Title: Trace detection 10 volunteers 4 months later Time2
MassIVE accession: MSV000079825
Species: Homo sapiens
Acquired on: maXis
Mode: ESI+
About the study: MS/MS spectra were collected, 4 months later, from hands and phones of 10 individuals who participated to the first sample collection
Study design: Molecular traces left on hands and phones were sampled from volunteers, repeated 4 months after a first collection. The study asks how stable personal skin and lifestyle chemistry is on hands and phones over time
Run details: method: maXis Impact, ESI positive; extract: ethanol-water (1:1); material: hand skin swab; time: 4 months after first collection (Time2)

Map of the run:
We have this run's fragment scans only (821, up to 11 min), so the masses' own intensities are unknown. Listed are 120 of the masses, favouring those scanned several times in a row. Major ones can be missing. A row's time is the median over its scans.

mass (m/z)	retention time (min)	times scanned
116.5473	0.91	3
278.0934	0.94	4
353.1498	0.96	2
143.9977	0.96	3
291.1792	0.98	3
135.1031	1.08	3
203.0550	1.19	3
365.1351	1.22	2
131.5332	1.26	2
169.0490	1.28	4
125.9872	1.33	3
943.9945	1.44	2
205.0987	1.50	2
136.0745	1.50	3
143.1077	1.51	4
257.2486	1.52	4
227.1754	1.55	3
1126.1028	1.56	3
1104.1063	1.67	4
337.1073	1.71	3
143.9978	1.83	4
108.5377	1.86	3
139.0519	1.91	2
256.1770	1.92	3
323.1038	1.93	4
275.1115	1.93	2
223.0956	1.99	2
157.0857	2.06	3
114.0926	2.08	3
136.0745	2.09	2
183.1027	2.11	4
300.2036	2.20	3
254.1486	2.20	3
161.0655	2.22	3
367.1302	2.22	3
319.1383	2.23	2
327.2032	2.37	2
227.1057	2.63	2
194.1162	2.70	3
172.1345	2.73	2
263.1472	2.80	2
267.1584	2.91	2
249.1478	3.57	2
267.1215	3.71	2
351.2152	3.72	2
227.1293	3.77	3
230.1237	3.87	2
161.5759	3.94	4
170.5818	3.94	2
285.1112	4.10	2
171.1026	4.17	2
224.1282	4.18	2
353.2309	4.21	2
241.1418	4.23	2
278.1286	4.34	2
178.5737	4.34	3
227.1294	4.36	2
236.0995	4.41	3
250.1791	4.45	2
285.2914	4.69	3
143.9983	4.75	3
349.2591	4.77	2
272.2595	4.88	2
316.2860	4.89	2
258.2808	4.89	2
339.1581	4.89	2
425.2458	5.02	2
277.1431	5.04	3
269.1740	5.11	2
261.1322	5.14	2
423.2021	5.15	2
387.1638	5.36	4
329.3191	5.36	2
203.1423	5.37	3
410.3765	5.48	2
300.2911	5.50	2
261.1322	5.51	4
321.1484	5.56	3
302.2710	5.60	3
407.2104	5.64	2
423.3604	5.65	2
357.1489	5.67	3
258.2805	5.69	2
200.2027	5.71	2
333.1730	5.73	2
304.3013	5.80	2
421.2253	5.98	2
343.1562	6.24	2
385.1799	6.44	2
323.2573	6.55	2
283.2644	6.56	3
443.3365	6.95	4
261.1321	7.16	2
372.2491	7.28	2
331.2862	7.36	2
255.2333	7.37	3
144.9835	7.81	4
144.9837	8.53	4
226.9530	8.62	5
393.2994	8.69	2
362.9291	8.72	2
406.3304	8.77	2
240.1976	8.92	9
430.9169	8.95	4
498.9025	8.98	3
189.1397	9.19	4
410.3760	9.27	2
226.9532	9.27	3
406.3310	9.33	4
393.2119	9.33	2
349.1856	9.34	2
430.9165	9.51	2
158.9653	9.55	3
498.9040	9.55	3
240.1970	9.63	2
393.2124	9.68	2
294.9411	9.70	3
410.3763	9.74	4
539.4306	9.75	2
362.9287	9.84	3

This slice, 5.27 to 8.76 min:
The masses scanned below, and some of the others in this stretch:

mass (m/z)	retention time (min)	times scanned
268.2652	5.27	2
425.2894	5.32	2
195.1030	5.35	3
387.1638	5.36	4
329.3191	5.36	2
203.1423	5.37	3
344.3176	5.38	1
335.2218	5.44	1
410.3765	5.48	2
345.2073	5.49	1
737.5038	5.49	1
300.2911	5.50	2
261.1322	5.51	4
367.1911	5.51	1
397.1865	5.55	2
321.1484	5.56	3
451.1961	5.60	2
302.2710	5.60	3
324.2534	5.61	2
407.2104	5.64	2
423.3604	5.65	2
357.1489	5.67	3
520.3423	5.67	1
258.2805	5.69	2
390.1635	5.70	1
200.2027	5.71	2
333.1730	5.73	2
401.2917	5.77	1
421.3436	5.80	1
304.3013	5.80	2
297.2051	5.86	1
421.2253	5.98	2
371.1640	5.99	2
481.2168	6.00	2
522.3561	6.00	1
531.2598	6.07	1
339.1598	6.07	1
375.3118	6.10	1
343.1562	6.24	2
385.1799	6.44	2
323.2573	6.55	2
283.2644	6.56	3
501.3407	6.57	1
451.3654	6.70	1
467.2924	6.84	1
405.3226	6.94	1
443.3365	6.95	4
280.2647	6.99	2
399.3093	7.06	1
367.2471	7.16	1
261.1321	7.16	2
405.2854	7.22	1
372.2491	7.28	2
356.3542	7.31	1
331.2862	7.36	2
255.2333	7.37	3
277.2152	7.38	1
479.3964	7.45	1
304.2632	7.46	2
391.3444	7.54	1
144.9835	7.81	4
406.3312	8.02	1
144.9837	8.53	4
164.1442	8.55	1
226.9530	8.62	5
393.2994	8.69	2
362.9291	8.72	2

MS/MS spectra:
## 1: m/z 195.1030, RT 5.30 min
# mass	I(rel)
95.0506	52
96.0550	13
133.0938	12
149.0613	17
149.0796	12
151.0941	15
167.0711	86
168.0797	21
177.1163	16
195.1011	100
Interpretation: C11H15O3+; most likely C11H14O3 as [M+H]+. No structure assigned. Confidence 0.88.
Structure candidates for C11H14O3 [M+H]+, most likely first:
  Butyl paraben, CCCCOC(=O)c1ccc(O)cc1 0.24
  Ethyl 4-ethoxybenzoate, CCOC(=O)c1ccc(OCC)cc1 0.05
  not listed 0.71
Fragment ions:
  95.0506 = C6H7O+ (loss of C5H8O2)
  149.0613 = C9H9O2+ (loss of C2H6O)
  167.0711 = C9H11O3+ (loss of C2H4)
  195.1011 = C11H15O3+ (precursor)

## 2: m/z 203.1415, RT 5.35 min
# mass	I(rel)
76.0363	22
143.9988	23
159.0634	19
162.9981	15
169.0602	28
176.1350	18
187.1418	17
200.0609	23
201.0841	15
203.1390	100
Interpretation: Ion formula probably C12H20NaO+. Another ion of the same compound would help confirm this.

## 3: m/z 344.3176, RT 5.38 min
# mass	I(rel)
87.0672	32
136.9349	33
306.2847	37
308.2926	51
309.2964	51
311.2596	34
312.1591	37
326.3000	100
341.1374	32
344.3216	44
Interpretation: Ion formula probably C20H42NO3+. Some main peaks are unassigned, so the spectrum may be mixed.

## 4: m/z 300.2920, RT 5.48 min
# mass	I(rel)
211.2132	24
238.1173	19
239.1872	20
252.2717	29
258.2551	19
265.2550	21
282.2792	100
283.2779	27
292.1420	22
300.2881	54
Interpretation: Ion formula probably C18H38NO2+. Some main peaks are unassigned, so the spectrum may be mixed.

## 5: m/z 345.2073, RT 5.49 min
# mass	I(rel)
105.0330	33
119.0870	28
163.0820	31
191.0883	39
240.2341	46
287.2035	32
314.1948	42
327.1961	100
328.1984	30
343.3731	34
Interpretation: Ion formula probably C21H29O4+. Some main peaks are unassigned, so the spectrum may be mixed.

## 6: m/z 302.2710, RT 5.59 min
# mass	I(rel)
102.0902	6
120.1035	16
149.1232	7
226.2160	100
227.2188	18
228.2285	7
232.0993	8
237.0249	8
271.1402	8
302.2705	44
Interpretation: Ion formula probably C17H36NO3+. Confidence 0.58.
Fragment ions:
  102.0902 = C5H12NO+
  120.1035 = C5H14NO2+ (loss of C12H22O)
  226.2160 = C14H28NO+ (loss of C3H8O2)
  302.2705 = C17H36NO3+ (precursor)

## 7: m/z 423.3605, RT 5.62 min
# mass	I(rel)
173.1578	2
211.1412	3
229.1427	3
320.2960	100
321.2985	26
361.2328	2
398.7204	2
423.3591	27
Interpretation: [M+H]+ of C25H46N2O3; a weak lead is CCCCCC=CCC=CCCCCCCCC(=O)NCCC[N+](C)(C)CC(=O)[O-] or something close to it. Confidence 0.52.
Fragment ions:
  320.2960 = C21H38NO+ (loss of C4H9NO2)
  423.3591 = C25H47N2O3+ (precursor)

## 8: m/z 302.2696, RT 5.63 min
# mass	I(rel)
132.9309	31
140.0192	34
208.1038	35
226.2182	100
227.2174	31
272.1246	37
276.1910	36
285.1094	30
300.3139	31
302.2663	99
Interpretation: Ion formula probably C17H36NO3+. A better scan would help confirm this. Some main peaks are unassigned, so the spectrum may be mixed.

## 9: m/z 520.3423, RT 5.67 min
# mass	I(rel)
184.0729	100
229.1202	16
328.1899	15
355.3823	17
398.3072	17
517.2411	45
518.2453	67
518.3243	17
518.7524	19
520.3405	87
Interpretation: Ion formula probably C26H51NO7P+. A better scan would help confirm this.

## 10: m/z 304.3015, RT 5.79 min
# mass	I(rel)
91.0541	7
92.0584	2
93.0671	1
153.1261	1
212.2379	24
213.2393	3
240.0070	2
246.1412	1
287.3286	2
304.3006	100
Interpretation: Ion formula probably C21H38N+. Confidence 0.87. Class: Benzene and substituted derivatives. A better scan would help confirm this.
Fragment ions:
  91.0541 = C7H7+
  212.2379 = C14H30N+ (loss of C7H8)
  304.3006 = C21H38N+ (precursor)

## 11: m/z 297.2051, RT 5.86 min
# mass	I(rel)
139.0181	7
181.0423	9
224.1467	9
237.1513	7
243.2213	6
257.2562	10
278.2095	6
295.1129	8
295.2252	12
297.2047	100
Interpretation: Ion formula probably C15H30NaO4+. Another ion of the same compound would help confirm this.

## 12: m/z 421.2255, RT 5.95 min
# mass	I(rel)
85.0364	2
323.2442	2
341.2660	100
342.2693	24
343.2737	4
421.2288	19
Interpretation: [M+Na]+ of C18H38O7S; a weak lead is 2-[2-(2-dodecoxyethoxy)ethoxy]ethyl hydrogen sulfate, CCCCCCCCCCCCOCCOCCOCCOS(=O)(=O)O or something close to it. Confidence 0.53. Class: Organic sulfuric acids and derivatives.
Fragment ions:
  341.2660 = C18H38NaO4+ (loss of SO3)

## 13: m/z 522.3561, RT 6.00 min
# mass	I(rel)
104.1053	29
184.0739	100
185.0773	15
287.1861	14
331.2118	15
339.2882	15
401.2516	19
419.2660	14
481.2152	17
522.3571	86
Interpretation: The ion is C26H53NO7P+. Confidence 0.97. Class: Glycerophospholipids.
Fragment ions:
  104.1053 = C5H14NO+
  339.2882 = C21H39O3+ (loss of C5H14NO4P)
  419.2660 = C25H40O3P+
  522.3571 = C26H53NO7P+ (precursor)

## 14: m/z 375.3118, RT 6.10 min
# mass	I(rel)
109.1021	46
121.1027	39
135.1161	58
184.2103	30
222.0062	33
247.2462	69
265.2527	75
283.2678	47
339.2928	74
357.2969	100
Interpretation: A weak lead: MG 18:0;O, C21H42O5, [M+H]+. Some main peaks are unassigned, so the spectrum may be mixed.

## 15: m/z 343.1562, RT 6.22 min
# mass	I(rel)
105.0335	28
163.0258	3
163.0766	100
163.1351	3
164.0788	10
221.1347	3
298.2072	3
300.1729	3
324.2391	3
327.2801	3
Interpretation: Tentatively Di(propylene glycol) dibenzoate, CC(COCC(C)OC(=O)c1ccccc1)OC(=O)c1ccccc1 (C20H22O5, [M+H]+). Confidence 0.58. Class: Benzene and substituted derivatives.
Structure candidates for C20H22O5 [M+H]+, most likely first:
  Di(propylene glycol) dibenzoate, CC(COCC(C)OC(=O)c1ccccc1)OC(=O)c1ccccc1 0.58
  2-(2-benzoyloxypropoxy)propyl benzoate, CC(COC(=O)c1ccccc1)OCC(C)OC(=O)c1ccccc1 0.11
  3-(3-benzoyloxypropoxy)propyl benzoate, O=C(OCCCOCCCOC(=O)c1ccccc1)c1ccccc1 0.10
  2-(1-benzoyloxypropan-2-yloxy)propyl benzoate, CC(COC(=O)c1ccccc1)OC(C)COC(=O)c1ccccc1 0.09
  not listed 0.12
Fragment ions:
  105.0335 = C7H5O+
  163.0766 = C10H11O2+ (loss of C10H12O3)

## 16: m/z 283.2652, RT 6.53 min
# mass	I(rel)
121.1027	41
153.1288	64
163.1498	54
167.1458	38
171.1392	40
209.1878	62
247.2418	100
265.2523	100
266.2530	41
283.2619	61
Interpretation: Ion formula probably C18H35O2+. Confidence 0.87.
Fragment ions:
  121.1027 = C9H13+
  153.1288 = C10H17O+ (loss of C8H18O)
  171.1392 = C10H19O2+ (loss of C8H16)
  209.1878 = C14H25O+ (loss of C4H10O)
  247.2418 = C18H31+ (loss of 2 H2O)
  265.2523 = C18H33O+ (loss of H2O)
  283.2619 = C18H35O2+ (precursor)

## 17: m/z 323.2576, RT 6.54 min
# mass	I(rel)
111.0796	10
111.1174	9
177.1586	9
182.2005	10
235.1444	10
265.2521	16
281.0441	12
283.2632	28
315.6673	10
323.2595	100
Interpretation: Ion formula probably C20H35O3+.

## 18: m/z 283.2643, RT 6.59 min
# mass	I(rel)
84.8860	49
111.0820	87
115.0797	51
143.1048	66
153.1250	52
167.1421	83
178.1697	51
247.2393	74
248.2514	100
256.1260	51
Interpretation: Ion formula probably C18H35O2+.

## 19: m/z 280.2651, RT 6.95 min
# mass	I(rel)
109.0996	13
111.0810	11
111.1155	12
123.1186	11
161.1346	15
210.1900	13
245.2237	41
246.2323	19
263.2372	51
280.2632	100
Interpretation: A weak lead: FA 18:2 amide, C18H33NO, [M+H]+. Confidence 0.57.
Fragment ions:
  109.0996 = C8H13+ (loss of C10H21NO)
  111.0810 = C7H11O+ (loss of C11H23N)
  111.1155 = C8H15+ (loss of C10H19NO)
  245.2237 = C18H29+ (loss of H2O + NH3)
  263.2372 = C18H31O+ (loss of NH3)
  280.2632 = C18H34NO+ (precursor)

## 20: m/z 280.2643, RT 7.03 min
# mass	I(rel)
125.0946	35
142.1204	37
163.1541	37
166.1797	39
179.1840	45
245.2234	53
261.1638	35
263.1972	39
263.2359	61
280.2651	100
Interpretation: Ion formula probably C18H34NO+. Some main peaks are unassigned, so the spectrum may be mixed.

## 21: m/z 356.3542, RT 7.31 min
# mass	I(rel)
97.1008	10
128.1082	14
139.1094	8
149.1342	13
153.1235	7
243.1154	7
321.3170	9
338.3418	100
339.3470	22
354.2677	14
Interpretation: The ion is C22H46NO2+. Confidence 0.91.
Fragment ions:
  97.1008 = C7H13+
  128.1082 = C7H14NO+
  149.1342 = C11H17+
  321.3170 = C22H41O+ (loss of H2O + NH3)
  338.3418 = C22H44NO+ (loss of H2O)

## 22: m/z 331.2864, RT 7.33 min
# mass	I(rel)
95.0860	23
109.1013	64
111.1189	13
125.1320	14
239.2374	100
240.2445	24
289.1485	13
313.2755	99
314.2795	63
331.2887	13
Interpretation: The ion is C19H39O4+. Confidence 0.94.
Fragment ions:
  95.0860 = C7H11+
  109.1013 = C8H13+
  125.1320 = C9H17+
  239.2374 = C16H31O+ (loss of C3H8O3)
  313.2755 = C19H37O3+ (loss of H2O)

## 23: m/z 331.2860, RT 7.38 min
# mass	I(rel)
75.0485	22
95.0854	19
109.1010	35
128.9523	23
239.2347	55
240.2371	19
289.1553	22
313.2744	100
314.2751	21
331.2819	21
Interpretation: Ion formula probably C19H39O4+. Some main peaks are unassigned, so the spectrum may be mixed.

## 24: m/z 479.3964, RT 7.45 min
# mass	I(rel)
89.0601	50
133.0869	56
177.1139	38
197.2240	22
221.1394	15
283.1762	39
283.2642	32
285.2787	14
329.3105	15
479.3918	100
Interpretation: C26H55O7+; most likely C26H54O7 as [M+H]+. No structure assigned. Confidence 0.91. Class: Organooxygen compounds.
Structure candidates for C26H54O7 [M+H]+, most likely first:
  3,6,9,12,15,18-Hexaoxadotriacontan-1-ol, CCCCCCCCCCCCCCOCCOCCOCCOCCOCCOCCO 0.47
  not listed 0.53
Fragment ions:
  197.2240 = C14H29+
  283.1762 = C12H27O7+ (loss of C14H28)
  285.2787 = C18H37O2+ (loss of C8H18O5)
  479.3918 = C26H55O7+ (precursor)

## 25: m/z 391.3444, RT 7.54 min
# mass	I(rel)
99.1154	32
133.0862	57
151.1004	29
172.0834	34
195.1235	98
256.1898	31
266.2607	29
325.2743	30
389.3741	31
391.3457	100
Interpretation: Ion formula probably C22H47O5+.

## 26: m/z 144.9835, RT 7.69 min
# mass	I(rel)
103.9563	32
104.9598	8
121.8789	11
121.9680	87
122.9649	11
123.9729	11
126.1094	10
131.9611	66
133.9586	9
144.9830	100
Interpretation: Ion formula probably C5H2N2NaS+. Some main peaks are unassigned, so the spectrum may be mixed.

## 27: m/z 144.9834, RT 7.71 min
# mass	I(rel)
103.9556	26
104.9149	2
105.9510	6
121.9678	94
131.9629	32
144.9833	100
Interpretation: Ion formula probably C5H2N2NaS+. A better scan would help confirm this. Some main peaks are unassigned, so the spectrum may be mixed.

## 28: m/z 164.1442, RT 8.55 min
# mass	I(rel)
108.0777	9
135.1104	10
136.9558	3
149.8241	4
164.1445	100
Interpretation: Ion formula probably C11H18N+. A better scan would help confirm this.

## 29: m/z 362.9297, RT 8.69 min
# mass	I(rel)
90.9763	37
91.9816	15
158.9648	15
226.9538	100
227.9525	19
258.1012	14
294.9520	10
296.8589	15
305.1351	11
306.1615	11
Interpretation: Reads as salt cluster ion. Confidence 0.80.

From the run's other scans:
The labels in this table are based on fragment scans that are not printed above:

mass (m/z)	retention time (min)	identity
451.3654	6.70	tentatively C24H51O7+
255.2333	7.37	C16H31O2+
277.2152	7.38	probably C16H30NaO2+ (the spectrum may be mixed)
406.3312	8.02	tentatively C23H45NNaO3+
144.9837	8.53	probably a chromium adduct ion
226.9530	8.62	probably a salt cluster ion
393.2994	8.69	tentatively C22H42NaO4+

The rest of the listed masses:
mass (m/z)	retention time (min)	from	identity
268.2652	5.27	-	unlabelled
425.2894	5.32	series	probably an ethoxylated polymer, in a series with steps of C2H4O
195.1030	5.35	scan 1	probably C11H14O3 [M+H]+
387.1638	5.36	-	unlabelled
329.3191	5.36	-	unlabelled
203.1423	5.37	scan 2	tentatively C12H20NaO+
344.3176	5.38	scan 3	tentatively C20H42NO3+ (the spectrum may be mixed)
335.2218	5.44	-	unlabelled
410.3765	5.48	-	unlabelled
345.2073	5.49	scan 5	tentatively C21H29O4+ (the spectrum may be mixed)
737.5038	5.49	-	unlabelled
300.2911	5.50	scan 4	tentatively C18H38NO2+ (the spectrum may be mixed)
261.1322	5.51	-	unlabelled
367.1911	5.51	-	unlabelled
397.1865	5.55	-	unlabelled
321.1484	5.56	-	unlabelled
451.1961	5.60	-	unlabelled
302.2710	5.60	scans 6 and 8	tentatively C17H36NO3+
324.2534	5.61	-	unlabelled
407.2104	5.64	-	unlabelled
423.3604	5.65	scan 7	tentatively CCCCCC=CCC=CCCCCCCCC(=O)NCCC[N+](C)(C)CC(=O)[O-] or an isomer, C25H46N2O3 [M+H]+
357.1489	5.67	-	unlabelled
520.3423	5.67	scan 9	tentatively C26H51NO7P+
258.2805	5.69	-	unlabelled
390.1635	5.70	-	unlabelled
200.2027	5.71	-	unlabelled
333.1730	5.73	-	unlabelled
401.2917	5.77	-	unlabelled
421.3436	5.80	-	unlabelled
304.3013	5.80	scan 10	tentatively C21H38N+
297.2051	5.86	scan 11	tentatively C15H30NaO4+
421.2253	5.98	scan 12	tentatively 2-[2-(2-dodecoxyethoxy)ethoxy]ethyl hydrogen sulfate or an isomer, C18H38O7S [M+Na]+, usually a lab contaminant
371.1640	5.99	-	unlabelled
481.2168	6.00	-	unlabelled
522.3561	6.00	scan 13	C26H53NO7P+
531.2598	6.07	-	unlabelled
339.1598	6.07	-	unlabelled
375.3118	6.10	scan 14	tentatively MG 18:0;O, C21H42O5 [M+H]+ (the spectrum may be mixed)
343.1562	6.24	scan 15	tentatively Di(propylene glycol) dibenzoate, C20H22O5 [M+H]+, usually a lab contaminant
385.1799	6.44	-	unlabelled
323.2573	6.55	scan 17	tentatively C20H35O3+
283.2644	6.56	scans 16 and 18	tentatively C18H35O2+
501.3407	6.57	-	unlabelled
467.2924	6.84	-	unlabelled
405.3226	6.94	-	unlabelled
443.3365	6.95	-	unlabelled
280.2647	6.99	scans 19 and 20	tentatively FA 18:2 amide, C18H33NO [M+H]+
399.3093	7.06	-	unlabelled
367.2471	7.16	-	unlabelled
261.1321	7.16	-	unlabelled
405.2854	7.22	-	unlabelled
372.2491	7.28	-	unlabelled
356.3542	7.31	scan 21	C22H46NO2+
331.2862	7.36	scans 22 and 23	C19H39O4+
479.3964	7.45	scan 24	probably C26H54O7 [M+H]+
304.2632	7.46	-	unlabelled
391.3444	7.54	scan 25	tentatively C22H47O5+
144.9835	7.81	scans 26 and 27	tentatively C5H2N2NaS+ (the spectrum may be mixed)
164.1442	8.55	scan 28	tentatively C11H18N+
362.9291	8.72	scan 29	probably a salt cluster ion